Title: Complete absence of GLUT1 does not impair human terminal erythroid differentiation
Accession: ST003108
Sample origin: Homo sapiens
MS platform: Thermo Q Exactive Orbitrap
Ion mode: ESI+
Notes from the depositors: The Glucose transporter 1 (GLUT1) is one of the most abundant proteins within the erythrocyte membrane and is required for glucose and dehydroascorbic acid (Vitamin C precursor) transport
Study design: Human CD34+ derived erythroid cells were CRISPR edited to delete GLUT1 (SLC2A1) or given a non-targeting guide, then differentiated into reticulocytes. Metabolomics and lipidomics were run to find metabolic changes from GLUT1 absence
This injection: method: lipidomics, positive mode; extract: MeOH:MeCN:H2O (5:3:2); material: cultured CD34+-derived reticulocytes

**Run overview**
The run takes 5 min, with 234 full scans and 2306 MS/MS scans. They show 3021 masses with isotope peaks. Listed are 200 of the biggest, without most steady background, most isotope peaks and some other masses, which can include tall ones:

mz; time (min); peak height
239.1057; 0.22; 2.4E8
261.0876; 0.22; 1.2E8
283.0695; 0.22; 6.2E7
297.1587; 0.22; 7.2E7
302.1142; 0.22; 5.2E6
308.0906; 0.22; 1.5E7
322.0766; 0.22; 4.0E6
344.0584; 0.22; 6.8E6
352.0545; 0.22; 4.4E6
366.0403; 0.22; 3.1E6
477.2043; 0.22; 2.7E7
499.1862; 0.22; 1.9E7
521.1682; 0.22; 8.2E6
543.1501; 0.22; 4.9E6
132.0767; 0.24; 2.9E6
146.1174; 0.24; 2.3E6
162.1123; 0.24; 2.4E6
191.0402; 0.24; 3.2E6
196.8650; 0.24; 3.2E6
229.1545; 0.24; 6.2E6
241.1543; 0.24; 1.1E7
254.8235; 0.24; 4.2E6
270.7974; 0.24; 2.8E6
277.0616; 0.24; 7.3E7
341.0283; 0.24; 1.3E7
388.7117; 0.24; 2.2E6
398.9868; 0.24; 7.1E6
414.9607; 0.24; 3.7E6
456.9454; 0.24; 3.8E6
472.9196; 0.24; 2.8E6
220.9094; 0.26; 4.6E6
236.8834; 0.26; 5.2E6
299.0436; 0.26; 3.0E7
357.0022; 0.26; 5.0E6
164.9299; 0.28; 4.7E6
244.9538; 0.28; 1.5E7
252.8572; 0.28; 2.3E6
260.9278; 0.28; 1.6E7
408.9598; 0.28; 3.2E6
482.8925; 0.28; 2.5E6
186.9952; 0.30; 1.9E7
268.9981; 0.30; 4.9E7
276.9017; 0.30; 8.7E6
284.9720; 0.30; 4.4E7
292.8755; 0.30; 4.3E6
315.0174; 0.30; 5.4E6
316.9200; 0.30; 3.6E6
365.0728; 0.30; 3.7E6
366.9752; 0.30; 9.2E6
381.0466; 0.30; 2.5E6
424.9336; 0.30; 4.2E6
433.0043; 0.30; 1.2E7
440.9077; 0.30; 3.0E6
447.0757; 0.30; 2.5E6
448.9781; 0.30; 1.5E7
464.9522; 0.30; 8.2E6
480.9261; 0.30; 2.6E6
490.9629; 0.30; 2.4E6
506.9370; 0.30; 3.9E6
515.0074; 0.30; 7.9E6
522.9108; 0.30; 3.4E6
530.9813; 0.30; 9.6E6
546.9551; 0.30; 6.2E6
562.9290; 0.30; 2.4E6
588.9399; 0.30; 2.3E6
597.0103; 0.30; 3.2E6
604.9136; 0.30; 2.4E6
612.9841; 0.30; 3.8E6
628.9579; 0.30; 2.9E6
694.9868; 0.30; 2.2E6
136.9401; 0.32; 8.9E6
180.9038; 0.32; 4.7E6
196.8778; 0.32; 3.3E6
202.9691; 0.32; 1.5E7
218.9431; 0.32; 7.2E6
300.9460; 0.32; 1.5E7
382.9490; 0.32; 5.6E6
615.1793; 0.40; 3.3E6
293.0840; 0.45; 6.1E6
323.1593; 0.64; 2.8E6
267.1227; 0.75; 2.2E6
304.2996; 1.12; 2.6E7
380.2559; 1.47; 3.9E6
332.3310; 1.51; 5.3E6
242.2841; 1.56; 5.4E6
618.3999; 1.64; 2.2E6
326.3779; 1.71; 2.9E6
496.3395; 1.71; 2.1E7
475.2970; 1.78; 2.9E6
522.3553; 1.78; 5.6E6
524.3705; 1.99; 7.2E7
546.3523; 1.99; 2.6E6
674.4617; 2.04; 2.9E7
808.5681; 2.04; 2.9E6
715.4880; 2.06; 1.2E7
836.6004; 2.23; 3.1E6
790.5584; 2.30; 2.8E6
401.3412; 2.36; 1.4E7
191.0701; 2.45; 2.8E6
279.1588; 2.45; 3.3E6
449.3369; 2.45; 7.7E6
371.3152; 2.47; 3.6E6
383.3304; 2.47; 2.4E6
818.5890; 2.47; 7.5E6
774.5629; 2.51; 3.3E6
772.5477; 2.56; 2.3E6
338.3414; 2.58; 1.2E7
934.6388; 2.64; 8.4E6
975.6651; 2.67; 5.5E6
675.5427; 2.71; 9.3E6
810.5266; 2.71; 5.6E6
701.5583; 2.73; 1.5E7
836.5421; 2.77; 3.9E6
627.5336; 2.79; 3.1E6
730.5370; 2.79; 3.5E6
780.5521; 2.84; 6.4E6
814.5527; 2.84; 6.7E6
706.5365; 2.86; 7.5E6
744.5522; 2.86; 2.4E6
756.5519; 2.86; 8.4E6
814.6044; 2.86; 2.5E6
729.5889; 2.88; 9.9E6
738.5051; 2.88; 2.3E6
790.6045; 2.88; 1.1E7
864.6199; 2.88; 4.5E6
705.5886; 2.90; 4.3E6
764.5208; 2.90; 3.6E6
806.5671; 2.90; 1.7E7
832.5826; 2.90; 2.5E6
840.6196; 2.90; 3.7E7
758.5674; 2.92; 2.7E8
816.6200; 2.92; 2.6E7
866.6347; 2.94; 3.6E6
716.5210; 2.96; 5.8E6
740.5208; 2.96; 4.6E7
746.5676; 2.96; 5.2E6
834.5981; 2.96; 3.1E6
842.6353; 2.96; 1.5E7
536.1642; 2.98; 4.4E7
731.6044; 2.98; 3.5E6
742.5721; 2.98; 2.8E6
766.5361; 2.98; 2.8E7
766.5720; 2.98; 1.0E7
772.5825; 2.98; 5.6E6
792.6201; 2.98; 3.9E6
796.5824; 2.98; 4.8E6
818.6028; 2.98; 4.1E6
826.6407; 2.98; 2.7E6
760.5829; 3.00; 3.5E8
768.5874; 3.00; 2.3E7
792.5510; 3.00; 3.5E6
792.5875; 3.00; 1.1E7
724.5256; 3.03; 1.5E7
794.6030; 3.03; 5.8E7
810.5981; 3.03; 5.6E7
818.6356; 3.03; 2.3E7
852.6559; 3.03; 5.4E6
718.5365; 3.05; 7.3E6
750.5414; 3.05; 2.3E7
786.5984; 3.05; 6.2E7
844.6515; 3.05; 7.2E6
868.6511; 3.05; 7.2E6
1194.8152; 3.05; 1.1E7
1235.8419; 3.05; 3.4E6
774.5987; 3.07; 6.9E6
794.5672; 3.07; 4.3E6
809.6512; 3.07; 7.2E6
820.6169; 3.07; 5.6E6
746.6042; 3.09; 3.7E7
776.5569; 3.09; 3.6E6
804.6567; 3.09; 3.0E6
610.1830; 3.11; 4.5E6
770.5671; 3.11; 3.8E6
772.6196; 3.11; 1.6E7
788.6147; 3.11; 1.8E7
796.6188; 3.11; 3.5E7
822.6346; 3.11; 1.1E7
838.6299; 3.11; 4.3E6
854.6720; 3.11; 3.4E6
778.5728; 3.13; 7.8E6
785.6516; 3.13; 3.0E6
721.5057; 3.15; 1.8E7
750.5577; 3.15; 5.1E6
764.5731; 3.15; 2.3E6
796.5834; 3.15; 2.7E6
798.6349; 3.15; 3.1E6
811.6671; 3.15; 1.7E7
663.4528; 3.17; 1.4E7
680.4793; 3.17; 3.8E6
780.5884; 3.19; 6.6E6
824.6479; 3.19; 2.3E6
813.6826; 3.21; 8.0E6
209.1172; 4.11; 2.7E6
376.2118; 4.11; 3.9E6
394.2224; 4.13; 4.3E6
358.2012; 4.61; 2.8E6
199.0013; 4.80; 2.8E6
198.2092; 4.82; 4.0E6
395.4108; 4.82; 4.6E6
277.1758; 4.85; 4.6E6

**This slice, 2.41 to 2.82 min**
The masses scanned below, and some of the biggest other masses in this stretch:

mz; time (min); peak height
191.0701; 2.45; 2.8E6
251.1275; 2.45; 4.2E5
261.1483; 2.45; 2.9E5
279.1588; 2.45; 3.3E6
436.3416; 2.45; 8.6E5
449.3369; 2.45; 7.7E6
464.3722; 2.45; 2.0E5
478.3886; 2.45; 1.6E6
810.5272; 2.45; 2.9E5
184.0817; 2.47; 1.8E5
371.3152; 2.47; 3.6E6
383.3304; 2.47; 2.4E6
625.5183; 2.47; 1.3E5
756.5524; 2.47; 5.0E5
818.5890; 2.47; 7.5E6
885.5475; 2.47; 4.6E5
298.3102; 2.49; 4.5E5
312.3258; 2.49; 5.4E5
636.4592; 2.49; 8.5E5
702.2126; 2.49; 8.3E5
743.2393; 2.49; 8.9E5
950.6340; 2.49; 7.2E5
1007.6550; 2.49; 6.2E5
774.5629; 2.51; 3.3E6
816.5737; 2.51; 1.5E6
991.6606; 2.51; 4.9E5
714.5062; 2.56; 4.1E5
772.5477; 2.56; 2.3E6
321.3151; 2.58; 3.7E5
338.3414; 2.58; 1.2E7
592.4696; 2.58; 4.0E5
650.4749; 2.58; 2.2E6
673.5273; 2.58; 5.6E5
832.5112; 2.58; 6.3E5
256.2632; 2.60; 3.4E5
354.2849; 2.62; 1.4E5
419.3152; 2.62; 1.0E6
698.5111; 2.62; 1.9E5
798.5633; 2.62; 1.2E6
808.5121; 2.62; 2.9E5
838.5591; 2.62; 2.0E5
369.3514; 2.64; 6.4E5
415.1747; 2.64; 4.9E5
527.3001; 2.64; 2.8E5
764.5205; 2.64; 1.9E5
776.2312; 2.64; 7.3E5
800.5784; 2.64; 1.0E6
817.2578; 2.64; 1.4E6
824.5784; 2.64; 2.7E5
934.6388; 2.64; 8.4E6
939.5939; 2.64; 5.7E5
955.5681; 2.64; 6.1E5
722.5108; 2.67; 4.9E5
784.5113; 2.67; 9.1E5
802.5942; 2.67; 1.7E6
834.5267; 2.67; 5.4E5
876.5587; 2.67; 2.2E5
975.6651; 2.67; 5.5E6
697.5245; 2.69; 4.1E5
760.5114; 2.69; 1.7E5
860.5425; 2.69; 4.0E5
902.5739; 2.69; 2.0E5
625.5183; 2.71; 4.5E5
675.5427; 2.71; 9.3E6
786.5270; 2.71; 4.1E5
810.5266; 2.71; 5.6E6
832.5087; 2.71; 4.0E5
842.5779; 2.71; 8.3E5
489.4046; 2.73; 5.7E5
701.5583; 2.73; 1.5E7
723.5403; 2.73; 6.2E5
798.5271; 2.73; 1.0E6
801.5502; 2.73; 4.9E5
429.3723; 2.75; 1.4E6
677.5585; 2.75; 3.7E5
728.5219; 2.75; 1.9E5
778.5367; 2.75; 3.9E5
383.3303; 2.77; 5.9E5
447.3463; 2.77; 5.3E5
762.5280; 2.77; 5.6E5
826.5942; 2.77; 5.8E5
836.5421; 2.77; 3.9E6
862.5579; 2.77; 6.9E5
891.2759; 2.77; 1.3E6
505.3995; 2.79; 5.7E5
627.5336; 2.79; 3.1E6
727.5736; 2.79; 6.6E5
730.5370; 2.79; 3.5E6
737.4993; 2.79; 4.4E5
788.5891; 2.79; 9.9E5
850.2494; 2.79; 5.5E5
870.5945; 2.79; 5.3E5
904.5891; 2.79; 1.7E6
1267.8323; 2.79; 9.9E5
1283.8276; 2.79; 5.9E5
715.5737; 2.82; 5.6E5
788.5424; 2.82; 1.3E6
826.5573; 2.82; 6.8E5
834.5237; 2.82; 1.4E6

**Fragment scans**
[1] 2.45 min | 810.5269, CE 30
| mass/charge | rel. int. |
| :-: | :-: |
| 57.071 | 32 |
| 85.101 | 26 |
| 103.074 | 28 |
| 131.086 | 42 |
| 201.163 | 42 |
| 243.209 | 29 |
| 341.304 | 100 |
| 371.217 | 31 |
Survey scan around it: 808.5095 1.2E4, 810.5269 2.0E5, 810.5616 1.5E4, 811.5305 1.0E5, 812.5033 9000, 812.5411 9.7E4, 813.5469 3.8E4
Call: Ion formula probably C44H77NO10P+.

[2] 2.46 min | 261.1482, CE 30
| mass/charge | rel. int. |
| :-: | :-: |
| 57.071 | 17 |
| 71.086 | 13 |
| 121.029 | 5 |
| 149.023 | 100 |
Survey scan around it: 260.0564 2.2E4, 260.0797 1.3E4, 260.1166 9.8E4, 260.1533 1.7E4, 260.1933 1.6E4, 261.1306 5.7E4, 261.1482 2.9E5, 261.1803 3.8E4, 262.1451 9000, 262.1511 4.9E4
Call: Ion formula C16H21O3+; adduct and structure open. (p = 1.00). Class: Benzene and substituted derivatives.
Peaks:
  57.071: C4H9+
  71.086: C5H11+
  121.029: C7H5O2+
  149.023: C8H5O3+

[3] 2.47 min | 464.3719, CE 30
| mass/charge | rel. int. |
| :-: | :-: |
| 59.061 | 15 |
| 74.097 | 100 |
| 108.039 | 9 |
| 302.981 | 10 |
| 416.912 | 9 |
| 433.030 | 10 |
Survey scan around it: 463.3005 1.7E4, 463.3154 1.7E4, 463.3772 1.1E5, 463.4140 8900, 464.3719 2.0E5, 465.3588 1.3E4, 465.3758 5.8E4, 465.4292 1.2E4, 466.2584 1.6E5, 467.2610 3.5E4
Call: Ion formula probably C28H50NO4+. This scan alone may not settle the call. (p = 0.76).
Peaks:
  74.097: C4H12N+

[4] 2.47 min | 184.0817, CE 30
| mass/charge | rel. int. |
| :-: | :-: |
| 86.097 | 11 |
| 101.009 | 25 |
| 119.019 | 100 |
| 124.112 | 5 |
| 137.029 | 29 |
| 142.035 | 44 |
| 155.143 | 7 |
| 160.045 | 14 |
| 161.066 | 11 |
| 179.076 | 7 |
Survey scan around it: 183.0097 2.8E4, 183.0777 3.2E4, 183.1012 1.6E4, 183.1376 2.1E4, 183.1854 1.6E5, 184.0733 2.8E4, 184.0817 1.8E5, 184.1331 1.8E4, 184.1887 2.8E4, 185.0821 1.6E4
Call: Likely magnesium adduct ion: MgC7H14NO3+. (p = 0.67)

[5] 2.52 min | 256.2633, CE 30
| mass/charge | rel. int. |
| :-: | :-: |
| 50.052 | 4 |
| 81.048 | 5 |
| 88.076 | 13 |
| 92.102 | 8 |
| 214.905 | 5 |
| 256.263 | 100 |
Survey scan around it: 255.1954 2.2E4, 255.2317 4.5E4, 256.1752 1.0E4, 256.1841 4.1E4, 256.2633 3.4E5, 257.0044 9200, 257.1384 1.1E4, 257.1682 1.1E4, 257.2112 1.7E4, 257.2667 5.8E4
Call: Ion formula C16H34NO+; adduct and structure open.

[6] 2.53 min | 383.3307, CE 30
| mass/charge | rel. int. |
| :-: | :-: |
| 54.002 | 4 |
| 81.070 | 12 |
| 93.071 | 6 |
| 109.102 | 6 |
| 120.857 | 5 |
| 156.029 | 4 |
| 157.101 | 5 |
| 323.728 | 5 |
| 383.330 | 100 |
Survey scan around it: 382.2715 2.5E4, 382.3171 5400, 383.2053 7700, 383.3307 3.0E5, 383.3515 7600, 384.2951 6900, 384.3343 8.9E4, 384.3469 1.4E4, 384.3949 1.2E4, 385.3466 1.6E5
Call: Tentatively 7-Oxocholesterol, CC(C)CCCC(C)C1CCC2C3C(=O)C=C4CC(O)CCC4(C)C3CCC12C (C27H44O2, [M+H-H2O]+). (p = 0.52). Class: Steroids and steroid derivatives.
Structure candidates, most likely first:
  7-Oxocholesterol, CC(C)CCCC(C)C1CCC2C3C(=O)C=C4CC(O)CCC4(C)C3CCC12C as [M+H-H2O]+ (52%)
  alfacalcidol, C=C1C(=CC=C2CCCC3(C)C2CCC3C(C)CCCC(C)C)CC(O)CC1O as [M+H-H2O]+ (10%)
  CC(C)CCCC(C)C1CCC2C3C=CC4CC(=O)C=CC4(C)C3CCC12C as [M+H]+ (4%)
  none of these (34%)
Peaks:
  81.070: C6H9+
  93.071: C7H9+
  109.102: C8H13+
  157.101: C12H13+
  383.330: C27H43O+ precursor

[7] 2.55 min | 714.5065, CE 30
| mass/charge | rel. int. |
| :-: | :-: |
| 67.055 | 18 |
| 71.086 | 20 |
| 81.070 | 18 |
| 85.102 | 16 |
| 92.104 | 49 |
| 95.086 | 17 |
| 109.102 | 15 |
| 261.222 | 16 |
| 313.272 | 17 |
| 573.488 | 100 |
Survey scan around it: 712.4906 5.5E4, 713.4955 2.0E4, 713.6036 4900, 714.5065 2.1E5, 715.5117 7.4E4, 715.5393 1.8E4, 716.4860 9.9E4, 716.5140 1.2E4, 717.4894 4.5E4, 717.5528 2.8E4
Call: [M+H]+ of PE 34:3, C39H72NO8P (rule-based lipid annotation).
Peaks:
  67.055: C5H7+
  71.086: C5H11+
  81.070: C6H9+
  85.102: C6H13+
  95.086: C7H11+
  109.102: C8H13+
  261.222: C18H29O+
  573.488: C37H65O4+

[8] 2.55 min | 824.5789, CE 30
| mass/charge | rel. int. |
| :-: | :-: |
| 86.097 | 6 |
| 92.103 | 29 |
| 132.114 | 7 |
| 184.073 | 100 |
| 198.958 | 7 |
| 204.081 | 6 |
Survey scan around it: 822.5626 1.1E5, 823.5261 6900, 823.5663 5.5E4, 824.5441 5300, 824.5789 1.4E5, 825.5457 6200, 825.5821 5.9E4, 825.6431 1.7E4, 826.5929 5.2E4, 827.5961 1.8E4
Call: Ion formula C44H84NNaO9P+; adduct and structure open. (p = 0.92). Class: Glycerophospholipids. This ion alone may not settle the call.
Peaks:
  86.097: C5H12N+
  204.081: C15H10N+

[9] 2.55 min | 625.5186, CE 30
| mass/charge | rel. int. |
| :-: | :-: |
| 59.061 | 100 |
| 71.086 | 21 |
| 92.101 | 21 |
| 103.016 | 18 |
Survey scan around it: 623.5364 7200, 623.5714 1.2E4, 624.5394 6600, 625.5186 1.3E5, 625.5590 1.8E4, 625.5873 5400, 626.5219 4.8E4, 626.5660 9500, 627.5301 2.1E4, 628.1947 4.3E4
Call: Ion formula C41H69O4+; adduct and structure open. This scan alone may not settle the call. Much of the strong signal is not assigned to this ion.

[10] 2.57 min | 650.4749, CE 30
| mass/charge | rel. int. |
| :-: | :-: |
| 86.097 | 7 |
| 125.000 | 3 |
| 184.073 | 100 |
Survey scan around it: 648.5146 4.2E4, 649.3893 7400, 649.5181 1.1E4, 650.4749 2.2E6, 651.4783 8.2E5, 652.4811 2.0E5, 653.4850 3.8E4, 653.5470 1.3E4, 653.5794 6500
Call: Ion formula C34H69NO8P+; adduct and structure open. (p = 1.00).
Peaks:
  86.097: C5H12N+
  184.073: C5H15NO4P+

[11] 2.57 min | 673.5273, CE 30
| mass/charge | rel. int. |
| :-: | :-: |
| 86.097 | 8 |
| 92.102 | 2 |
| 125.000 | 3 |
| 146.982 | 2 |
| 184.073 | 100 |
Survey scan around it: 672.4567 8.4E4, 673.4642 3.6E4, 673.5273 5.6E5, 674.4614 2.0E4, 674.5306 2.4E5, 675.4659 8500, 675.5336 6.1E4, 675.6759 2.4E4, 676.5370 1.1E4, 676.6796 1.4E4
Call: Ion C37H74N2O6P+, likely [M+H]+ of C37H73N2O6P; structure open. (p = 0.86).
Peaks:
  86.097: C5H12N+
  184.073: C5H15NO4P+

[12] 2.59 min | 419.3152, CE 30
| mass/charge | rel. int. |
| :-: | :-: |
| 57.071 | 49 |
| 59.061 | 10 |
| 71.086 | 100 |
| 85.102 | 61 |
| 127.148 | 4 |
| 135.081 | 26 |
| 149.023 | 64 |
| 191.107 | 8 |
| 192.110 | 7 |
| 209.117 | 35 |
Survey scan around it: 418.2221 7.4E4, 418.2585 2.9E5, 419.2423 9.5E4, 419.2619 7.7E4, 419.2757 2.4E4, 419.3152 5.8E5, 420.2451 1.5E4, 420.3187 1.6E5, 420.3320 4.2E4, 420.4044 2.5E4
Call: C26H43O4+ fits the precursor's mass; [M+H]+ of C26H42O4. Structure not assigned.
Peaks:
  57.071: C4H9+
  71.086: C5H11+
  85.102: C6H13+
  127.148: C9H19+
  135.081: C9H11O+
  149.023: C8H5O3+
  191.107: C12H15O2+
  209.117: C12H17O3+

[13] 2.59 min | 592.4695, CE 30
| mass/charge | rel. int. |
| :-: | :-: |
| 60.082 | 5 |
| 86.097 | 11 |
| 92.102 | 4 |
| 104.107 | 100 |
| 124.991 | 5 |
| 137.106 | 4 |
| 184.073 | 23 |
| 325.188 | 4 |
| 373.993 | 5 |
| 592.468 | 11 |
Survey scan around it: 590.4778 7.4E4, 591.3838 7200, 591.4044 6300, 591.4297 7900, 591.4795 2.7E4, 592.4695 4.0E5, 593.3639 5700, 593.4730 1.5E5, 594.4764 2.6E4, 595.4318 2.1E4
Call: Lipid LPC O-24:1 (C32H66NO6P, [M+H]+); chains and positions are not fixed. (p = 0.93).
Peaks:
  60.082: C3H10N+
  86.097: C5H12N+
  104.107: C5H14NO+
  184.073: C5H15NO4P+
  592.468: C32H67NO6P+ precursor

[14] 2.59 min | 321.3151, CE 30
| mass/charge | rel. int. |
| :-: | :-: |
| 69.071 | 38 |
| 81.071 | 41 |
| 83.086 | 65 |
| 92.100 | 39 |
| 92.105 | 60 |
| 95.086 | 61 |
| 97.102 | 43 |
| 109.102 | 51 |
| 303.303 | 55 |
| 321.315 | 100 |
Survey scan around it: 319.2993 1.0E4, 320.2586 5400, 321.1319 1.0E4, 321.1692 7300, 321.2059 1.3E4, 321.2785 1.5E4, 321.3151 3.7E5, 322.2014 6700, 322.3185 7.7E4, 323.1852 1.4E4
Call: Ion formula C22H41O+; adduct and structure open. (p = 0.99).
Peaks:
  69.071: C5H9+
  81.071: C6H9+
  83.086: C6H11+
  95.086: C7H11+
  97.102: C7H13+
  109.102: C8H13+
  321.315: C22H41O+ precursor

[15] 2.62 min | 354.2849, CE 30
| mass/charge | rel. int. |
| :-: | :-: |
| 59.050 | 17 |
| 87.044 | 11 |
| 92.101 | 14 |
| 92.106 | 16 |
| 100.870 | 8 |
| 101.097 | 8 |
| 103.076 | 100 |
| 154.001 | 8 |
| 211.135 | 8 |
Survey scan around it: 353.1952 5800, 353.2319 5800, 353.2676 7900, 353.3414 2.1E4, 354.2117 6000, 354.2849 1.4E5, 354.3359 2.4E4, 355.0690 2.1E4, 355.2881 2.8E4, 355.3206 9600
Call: Ion C17H40NO6+, likely [M+NH4]+ of C17H36O6; structure open. (p = 0.90).
Structure candidates for C17H36O6 [M+NH4]+, most likely first:
  CCCCOCCOCCOCOCCOCCOCCCC (26%)
  none of these (74%)
Peaks:
  59.050: C3H7O+
  87.044: C4H7O2+
  101.097: C6H13O+
  103.076: C5H11O2+

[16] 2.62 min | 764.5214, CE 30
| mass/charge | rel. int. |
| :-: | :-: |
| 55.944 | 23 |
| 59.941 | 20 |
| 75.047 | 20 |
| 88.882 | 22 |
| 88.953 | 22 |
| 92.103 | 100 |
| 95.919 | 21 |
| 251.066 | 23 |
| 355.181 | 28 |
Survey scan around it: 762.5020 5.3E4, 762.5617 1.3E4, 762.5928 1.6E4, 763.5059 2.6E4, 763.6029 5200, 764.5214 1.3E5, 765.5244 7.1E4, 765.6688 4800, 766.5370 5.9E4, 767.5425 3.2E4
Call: Ion formula probably C43H75NO8P+. This scan alone may not settle the call. Much of the strong signal is not assigned to this ion.

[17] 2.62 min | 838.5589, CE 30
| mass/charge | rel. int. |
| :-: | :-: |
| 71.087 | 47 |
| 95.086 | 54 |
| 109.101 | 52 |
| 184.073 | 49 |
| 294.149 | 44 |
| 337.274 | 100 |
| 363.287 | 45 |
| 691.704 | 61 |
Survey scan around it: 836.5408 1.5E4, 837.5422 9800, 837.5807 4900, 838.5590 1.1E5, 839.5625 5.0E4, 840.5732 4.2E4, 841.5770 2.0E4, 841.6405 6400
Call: Likely the lipid PS 40:5 (C46H80NO10P, [M+H]+). (p = 0.82).
Peaks:
  71.087: C5H11+
  95.086: C7H11+
  109.101: C8H13+
  337.274: C21H37O3+

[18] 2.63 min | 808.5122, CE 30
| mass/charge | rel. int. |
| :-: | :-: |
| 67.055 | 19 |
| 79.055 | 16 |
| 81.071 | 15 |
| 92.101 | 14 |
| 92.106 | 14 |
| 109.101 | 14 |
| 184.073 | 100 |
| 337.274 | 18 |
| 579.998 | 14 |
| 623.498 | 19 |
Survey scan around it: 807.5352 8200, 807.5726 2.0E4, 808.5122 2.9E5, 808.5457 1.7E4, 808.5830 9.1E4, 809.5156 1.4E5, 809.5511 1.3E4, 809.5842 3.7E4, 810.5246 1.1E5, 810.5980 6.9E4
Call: Ion C44H75NO10P+, likely [M+H]+ of C44H74NO10P; structure open. (p = 0.94).
Peaks:
  67.055: C5H7+
  79.055: C6H7+
  81.071: C6H9+
  109.101: C8H13+
  184.073: C5H15NO4P+
  337.274: C21H37O3+

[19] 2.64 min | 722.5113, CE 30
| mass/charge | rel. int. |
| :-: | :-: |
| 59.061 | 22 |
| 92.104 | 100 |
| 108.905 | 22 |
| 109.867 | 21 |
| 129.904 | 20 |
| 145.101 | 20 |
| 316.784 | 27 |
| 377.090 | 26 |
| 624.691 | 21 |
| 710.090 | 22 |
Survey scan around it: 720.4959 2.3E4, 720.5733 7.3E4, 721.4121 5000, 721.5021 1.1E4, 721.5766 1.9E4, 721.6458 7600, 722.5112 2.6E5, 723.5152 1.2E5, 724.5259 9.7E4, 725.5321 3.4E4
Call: Ion formula probably C41H73NO7P+. This scan alone may not settle the call. Much of the strong signal is not assigned to this ion.

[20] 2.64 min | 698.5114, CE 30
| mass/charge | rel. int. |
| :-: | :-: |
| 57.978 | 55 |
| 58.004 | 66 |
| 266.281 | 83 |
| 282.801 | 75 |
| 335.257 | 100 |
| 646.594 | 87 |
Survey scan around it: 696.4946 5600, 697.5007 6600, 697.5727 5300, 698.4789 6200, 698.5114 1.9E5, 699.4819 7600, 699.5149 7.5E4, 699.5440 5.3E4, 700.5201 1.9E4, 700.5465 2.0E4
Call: Ion formula probably C39H73NO7P+. Much of the strong signal is not assigned to this ion.

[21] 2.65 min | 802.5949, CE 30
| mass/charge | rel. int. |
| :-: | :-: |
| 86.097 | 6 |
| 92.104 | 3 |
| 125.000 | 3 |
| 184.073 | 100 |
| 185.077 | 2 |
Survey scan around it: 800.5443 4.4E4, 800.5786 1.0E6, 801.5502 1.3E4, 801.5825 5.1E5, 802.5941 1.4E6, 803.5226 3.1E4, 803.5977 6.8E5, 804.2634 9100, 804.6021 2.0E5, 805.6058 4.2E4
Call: Lipid PC 36:2;O (C44H84NO9P, [M+H]+); chains and positions are not fixed. (p = 0.93).
Peaks:
  86.097: C5H12N+
  184.073: C5H15NO4P+

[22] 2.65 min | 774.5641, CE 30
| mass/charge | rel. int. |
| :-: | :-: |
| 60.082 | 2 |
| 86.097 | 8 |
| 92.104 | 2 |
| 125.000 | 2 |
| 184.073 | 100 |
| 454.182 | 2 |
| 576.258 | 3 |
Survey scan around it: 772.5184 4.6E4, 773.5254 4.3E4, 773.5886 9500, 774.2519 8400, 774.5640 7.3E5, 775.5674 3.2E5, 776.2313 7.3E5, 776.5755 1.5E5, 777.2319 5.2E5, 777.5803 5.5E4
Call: Ion formula C42H81NO9P+; adduct and structure open. (p = 0.95).
Peaks:
  86.097: C5H12N+
  184.073: C5H15NO4P+

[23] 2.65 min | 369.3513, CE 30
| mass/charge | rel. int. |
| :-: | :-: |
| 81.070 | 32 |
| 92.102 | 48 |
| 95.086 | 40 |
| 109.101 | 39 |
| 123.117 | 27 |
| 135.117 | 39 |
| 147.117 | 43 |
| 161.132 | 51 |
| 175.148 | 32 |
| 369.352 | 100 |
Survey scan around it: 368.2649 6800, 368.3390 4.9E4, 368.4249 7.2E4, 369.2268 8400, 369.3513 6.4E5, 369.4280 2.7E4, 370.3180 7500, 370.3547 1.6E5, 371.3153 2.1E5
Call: Ion formula C27H45+; adduct and structure open. (p = 1.00). Class: Steroids and steroid derivatives. Possibly formed in the source.
Peaks:
  81.070: C6H9+
  95.086: C7H11+
  109.101: C8H13+
  123.117: C9H15+
  135.117: C10H15+
  147.117: C11H15+
  161.132: C12H17+
  175.148: C13H19+
  369.352: C27H45+ precursor

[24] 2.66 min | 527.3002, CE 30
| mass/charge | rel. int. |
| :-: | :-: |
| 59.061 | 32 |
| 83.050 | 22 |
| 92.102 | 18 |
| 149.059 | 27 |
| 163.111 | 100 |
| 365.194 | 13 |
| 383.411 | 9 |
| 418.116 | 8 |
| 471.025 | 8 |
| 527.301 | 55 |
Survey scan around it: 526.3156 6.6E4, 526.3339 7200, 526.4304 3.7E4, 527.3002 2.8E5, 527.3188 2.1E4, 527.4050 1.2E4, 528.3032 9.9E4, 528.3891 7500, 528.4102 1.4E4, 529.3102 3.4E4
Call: Small ions: 83.050 C5H7O+, 59.061 C2H7N2+.

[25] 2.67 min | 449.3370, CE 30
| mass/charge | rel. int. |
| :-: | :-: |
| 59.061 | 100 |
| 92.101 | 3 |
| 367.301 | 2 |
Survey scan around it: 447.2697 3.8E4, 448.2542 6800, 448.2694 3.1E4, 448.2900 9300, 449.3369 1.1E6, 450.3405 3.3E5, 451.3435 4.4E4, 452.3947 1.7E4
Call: Ion formula probably C26H45N2O4+. This scan alone may not settle the call. (p = 0.81).
Peaks:
  59.061: C2H7N2+

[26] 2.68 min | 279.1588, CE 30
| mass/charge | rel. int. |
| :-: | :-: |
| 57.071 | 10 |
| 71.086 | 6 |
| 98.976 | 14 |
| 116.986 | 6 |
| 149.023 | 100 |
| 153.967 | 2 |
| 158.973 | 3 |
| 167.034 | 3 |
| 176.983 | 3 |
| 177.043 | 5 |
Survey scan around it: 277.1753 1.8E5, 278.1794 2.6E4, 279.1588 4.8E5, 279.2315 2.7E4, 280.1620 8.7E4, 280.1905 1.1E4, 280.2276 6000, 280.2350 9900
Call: Tentatively MEHP, CCCCC(CC)COC(=O)c1ccccc1C(=O)O (C16H22O4, [M+H]+). (p = 0.55).
Structure candidates for C16H22O4 [M+H]+, most likely first:
  MEHP, CCCCC(CC)COC(=O)c1ccccc1C(=O)O (55%)
  Dibutyl phthalate, CCCCOC(=O)c1ccccc1C(=O)OCCCC (8%)
  Octyl hydrogen phthalate, CCCCCCCCOC(=O)c1ccccc1C(=O)O (6%)
  Diisobutyl phthalate, CC(C)COC(=O)c1ccccc1C(=O)OCC(C)C (4%)
  none of these (27%)
Peaks:
  57.071: C4H9+
  71.086: C5H11+
  149.023: C8H5O3+

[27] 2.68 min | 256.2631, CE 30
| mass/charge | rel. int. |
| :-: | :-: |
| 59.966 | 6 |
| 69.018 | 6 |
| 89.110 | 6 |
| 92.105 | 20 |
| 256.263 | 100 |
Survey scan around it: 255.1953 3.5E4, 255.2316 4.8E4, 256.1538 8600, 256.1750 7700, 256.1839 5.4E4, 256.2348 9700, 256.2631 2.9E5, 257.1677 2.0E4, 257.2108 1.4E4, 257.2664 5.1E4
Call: Ion formula probably C16H34NO+.

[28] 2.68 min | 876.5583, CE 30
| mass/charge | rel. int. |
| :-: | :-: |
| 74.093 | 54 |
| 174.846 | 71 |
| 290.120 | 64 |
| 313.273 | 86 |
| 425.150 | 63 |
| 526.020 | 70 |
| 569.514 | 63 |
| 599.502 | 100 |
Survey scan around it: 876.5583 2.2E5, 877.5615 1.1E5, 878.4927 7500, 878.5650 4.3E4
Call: Level 4: C45H83NO13P+.
Peaks:
  425.150: C23H23NO7+•
  569.514: C35H69O5+
  599.502: C39H67O4+

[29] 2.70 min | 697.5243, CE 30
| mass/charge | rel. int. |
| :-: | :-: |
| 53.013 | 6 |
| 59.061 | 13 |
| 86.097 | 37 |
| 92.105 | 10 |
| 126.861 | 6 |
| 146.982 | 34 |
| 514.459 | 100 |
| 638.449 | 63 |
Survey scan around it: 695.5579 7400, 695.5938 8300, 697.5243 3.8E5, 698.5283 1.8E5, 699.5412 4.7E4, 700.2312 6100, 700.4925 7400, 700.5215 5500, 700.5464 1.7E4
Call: Lipid SM 32:1;O2 (C37H75N2O6P, [M+Na]+); chains and positions are not fixed. (p = 0.96).
Peaks:
  53.013: C2HN2+
  59.061: C2H7N2+
  86.097: C5H12N+
  146.982: C2H5NaO4P+
  514.459: C32H61NNaO2+

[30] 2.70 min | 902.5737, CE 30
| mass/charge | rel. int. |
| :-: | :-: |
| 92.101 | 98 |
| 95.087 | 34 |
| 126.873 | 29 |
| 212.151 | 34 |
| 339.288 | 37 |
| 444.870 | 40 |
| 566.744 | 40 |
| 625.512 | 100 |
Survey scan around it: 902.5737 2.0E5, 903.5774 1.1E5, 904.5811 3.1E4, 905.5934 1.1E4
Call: Ion formula probably C47H85NO13P+. This scan alone may not settle the call. Much of the strong signal is not assigned to this ion.

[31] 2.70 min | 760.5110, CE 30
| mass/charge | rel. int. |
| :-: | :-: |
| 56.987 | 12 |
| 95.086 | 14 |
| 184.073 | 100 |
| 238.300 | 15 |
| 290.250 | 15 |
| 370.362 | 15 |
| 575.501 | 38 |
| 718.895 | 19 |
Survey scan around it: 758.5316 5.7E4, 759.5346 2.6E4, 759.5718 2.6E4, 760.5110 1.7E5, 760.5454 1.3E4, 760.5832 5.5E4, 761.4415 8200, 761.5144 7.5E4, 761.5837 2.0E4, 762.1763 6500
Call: phosphatidylserine; PS 34:2; C40H74NO10P; [M+H]+.
Peaks:
  95.086: C7H11+

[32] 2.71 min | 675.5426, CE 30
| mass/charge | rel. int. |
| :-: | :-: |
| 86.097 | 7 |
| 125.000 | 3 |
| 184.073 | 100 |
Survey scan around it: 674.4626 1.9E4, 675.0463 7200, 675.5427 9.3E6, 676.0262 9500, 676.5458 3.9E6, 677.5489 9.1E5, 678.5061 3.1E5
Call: Appears at about the same time as scan 29, and the two masses fit one molecule, C37H75N2O6P, as [M+Na]+ there and [M+H]+ here. Level 3: SM 32:1;O2 | C37H75N2O6P | [M+H]+.
Peaks:
  86.097: C5H12N+
  184.073: C5H15NO4P+

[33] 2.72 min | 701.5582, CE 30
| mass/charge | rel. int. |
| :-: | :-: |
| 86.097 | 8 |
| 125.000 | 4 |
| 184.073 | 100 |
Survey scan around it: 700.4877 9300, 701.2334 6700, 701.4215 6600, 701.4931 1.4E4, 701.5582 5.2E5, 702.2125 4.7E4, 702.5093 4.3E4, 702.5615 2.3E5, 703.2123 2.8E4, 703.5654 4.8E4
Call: Lipid: SM 34:2;O2 (C39H77N2O6P, [M+H]+).
Peaks:
  86.097: C5H12N+
  184.073: C5H15NO4P+

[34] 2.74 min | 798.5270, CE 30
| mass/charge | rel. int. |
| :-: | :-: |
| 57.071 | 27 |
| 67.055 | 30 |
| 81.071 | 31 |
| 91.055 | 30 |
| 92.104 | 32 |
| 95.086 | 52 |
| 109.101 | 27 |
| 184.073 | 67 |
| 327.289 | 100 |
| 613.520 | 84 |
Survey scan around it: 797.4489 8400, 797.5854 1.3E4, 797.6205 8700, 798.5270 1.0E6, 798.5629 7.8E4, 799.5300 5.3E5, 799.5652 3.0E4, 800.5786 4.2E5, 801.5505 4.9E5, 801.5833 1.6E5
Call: Fragments are those of a phosphatidylserine. Mass fits PS 37:4, C43H76NO10P, as [M+H]+.
Peaks:
  57.071: C4H9+
  67.055: C5H7+
  81.071: C6H9+
  91.055: C7H7+
  95.086: C7H11+
  109.101: C8H13+
  327.289: C20H39O3+
  613.520: C40H69O4+

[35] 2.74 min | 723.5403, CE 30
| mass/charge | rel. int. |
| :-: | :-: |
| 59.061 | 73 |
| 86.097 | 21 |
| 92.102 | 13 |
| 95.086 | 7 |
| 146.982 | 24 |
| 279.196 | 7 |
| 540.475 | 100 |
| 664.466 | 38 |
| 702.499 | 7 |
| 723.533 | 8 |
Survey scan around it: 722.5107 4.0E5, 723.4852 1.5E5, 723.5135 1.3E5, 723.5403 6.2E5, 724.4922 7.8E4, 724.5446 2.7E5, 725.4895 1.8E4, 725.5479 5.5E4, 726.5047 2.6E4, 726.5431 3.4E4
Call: Appears at about the same time as scan 33, and the two masses fit one molecule, C39H77N2O6P, as [M+H]+ there and [M+Na]+ here. Lipid SM 34:2;O2 (C39H77N2O6P, [M+Na]+); chains and positions are not fixed. (p = 0.93).
Peaks:
  59.061: C2H7N2+
  86.097: C5H12N+
  95.086: C7H11+
  146.982: C2H5NaO4P+
  279.196: C17H27O3+
  540.475: C34H63NNaO2+

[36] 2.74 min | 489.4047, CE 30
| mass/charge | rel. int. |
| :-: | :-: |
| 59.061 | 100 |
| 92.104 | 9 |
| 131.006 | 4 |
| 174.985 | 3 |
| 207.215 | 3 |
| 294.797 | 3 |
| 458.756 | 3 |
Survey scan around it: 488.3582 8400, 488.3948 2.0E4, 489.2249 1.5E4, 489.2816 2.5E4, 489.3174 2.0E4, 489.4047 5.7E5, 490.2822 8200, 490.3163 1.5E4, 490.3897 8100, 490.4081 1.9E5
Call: Small ions: 59.061 C2H7N2+. Formula candidates: C30H53N2O3+, score 0.50. The first would be C30H52N2O3 as [M+H]+.

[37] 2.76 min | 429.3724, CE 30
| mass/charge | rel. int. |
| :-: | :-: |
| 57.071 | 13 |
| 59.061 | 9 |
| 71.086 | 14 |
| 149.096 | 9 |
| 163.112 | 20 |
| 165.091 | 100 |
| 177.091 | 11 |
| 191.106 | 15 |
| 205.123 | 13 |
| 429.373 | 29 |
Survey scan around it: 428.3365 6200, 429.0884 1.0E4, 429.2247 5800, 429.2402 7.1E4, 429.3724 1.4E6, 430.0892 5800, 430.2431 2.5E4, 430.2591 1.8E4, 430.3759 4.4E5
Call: Ion formula C29H49O2+; adduct and structure open. (p = 0.99).
Structure candidates, most likely first:
  Cc1c(C)c2c(c(C)c1O)C=CC(C)(CCCC(C)CCCC(C)CCCC(C)C)O2 as [M+H]+ (12%)
  Tocopherylquinone, CC1=C(C)C(=O)C(CCC(C)(O)CCCC(C)CCCC(C)CCCC(C)C)=C(C)C1=O as [M+H-H2O]+ (9%)
  Cc1c(C)c2c(c(C)c1O)CCC(C)(CCCC(C)CCCC(C)CCCC(C)(C)O)O2 as [M+H-H2O]+ (4%)
  13-hydroxy-alpha-tocopherol, Cc1c(C)c2c(c(C)c1O)CCC(C)(CCCC(C)CCCC(C)CCCC(C)CO)O2 as [M+H-H2O]+ (3%)
  none of these (72%)
Peaks:
  57.071: C4H9+
  71.086: C5H11+
  149.096: C10H13O+
  163.112: C11H15O+
  165.091: C10H13O2+
  177.091: C11H13O2+
  191.106: C12H15O2+
  205.123: C13H17O2+
  429.373: C29H49O2+ precursor

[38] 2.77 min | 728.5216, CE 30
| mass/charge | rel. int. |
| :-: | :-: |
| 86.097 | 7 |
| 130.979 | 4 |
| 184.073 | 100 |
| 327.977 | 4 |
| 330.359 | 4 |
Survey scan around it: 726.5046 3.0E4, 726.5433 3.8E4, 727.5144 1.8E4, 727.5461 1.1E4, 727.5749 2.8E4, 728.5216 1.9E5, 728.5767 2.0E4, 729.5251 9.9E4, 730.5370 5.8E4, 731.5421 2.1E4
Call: PC 32:3, C40H74NO8P, [M+H]+; phosphatidylcholine by its class-specific fragments.
Peaks:
  86.097: C5H12N+
  184.073: C5H15NO4P+

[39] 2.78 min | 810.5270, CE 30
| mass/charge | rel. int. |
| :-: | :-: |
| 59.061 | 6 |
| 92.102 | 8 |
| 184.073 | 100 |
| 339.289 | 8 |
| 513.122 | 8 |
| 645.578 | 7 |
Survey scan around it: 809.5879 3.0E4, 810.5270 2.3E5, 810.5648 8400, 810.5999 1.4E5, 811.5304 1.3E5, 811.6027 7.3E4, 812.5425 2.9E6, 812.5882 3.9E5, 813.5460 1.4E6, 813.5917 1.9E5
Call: Ion formula C42H78NNaO10P+; adduct and structure open. This ion alone may not settle the call. (p = 0.94)

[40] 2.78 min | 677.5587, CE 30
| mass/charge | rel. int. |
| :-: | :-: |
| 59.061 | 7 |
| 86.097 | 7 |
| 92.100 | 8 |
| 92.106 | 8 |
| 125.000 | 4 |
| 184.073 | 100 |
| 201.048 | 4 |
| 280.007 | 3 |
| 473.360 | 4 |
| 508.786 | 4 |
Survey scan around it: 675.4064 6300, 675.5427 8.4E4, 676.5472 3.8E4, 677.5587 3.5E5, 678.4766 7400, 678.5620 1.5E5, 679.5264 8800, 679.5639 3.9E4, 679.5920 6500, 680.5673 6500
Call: Level 3: SM 32:0;O2 | C37H77N2O6P | [M+H]+.
Peaks:
  59.061: C2H7N2+
  86.097: C5H12N+
  125.000: C2H6O4P+
  184.073: C5H15NO4P+

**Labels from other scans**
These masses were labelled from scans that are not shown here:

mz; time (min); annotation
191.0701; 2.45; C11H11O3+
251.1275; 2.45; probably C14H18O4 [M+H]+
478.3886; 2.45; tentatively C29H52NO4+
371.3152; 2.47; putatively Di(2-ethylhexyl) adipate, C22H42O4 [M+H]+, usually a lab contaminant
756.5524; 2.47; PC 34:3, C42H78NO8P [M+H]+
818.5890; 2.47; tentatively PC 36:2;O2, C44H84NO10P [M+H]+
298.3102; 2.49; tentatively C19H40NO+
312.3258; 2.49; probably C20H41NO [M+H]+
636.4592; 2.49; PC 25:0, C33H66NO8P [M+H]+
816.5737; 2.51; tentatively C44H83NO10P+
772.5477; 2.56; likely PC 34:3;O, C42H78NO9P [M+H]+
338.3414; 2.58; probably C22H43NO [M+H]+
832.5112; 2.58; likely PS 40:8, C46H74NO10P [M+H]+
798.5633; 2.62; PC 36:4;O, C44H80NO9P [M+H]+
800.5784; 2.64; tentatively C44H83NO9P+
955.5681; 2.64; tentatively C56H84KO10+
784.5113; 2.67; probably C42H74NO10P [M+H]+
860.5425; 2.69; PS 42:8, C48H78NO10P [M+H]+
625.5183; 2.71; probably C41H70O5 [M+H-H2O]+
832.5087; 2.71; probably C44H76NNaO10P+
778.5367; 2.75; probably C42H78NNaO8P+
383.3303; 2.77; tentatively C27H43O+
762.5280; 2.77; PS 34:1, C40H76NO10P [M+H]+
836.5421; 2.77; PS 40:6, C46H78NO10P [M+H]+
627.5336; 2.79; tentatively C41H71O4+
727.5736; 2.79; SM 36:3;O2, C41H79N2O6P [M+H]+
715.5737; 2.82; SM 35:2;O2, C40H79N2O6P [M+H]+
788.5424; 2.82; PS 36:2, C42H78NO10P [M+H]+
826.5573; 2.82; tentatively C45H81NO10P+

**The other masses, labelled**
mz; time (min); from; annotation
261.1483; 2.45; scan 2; C16H21O3+
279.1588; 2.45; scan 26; tentatively MEHP, C16H22O4 [M+H]+, usually a lab contaminant
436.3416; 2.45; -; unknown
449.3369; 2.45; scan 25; tentatively C26H45N2O4+
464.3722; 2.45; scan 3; tentatively C28H50NO4+
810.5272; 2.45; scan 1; tentatively C44H77NO10P+
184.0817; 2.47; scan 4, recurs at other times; probably a magnesium adduct ion (perhaps background, or a peak's tail)
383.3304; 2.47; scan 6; tentatively 7-Oxocholesterol, C27H44O2 [M+H-H2O]+
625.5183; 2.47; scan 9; probably C41H69O4+ (the spectrum may be mixed)
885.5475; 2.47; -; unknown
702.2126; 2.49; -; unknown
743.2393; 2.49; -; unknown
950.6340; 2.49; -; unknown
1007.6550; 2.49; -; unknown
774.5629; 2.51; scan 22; C42H81NO9P+
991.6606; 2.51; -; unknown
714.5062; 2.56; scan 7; PE 34:3, C39H72NO8P [M+H]+
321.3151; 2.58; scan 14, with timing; probably [M+H-NH3]+ of the molecule that gives 338.3414 (C22H43NO)
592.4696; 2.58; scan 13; LPC O-24:1, C32H66NO6P [M+H]+
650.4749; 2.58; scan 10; C34H69NO8P+
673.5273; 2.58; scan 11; probably C37H73N2O6P [M+H]+
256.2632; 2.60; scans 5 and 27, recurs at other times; probably C16H34NO+ (perhaps background, or a peak's tail)
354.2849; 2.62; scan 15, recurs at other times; probably C17H36O6 [M+NH4]+ (perhaps background, or a peak's tail)
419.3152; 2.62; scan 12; probably C26H42O4 [M+H]+
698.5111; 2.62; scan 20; tentatively C39H73NO7P+ (the spectrum may be mixed)
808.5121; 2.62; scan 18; probably C44H74NO10P [M+H]+
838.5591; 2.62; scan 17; likely PS 40:5, C46H80NO10P [M+H]+
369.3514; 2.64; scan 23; C27H45+
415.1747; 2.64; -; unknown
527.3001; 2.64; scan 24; unknown
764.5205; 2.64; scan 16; tentatively C43H75NO8P+ (the spectrum may be mixed)
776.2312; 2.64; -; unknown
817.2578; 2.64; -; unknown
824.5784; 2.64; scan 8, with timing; probably [M+Na]+ of the molecule that gives 802.5942 (PC 36:2;O)
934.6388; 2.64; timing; probably [M+NH4]+ of the molecule that gives 955.5681 (tentatively C56H84O10)
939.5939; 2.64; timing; probably [M+Na]+ of the molecule that gives 955.5681 (tentatively C56H84O10)
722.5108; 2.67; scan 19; tentatively C41H73NO7P+ (the spectrum may be mixed)
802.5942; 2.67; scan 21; PC 36:2;O, C44H84NO9P [M+H]+
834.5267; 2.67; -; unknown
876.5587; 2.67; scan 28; C45H83NO13P+
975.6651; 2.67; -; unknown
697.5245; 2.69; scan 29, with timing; probably [M+Na]+ of the molecule that gives 675.5427 (SM 32:1;O2)
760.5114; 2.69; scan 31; PS 34:2, C40H74NO10P [M+H]+
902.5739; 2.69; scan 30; tentatively C47H85NO13P+ (the spectrum may be mixed)
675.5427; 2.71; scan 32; SM 32:1;O2, C37H75N2O6P [M+H]+
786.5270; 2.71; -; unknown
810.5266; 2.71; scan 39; probably C42H78NNaO10P+
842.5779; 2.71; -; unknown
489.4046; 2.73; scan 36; unknown
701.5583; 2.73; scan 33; SM 34:2;O2, C39H77N2O6P [M+H]+
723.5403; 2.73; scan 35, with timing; probably [M+Na]+ of the molecule that gives 701.5583 (SM 34:2;O2)
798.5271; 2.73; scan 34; PS 37:4, C43H76NO10P [M+H]+
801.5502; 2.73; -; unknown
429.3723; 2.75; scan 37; C29H49O2+
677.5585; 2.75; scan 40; SM 32:0;O2, C37H77N2O6P [M+H]+
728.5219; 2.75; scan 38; PC 32:3, C40H74NO8P [M+H]+
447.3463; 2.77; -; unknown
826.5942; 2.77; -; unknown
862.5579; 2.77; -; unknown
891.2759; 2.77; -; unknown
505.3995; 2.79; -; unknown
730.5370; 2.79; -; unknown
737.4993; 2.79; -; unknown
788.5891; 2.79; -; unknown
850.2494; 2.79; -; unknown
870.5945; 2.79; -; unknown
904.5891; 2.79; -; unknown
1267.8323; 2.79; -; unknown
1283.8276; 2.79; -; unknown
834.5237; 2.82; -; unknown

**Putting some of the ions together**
- At 2.58 min, 2 masses probably come from one molecule, C22H43NO: 338.3414 [M+H]+ and 321.3151 [M+H-NH3]+.
- At 2.64 min, 3 masses probably come from one molecule, C56H84O10: 955.5681 [M+K]+, 939.5939 [M+Na]+ and 934.6388 [M+NH4]+.
- At 2.67 min, 2 masses probably come from one molecule, PC 36:2;O (C44H84NO9P): 802.5942 [M+H]+ and 824.5784 [M+Na]+.
- At 2.71 min, 2 masses probably come from one molecule, SM 32:1;O2 (C37H75N2O6P): 675.5427 [M+H]+ and 697.5245 [M+Na]+.
- At 2.73 min, 2 masses probably come from one molecule, SM 34:2;O2 (C39H77N2O6P): 701.5583 [M+H]+ and 723.5403 [M+Na]+.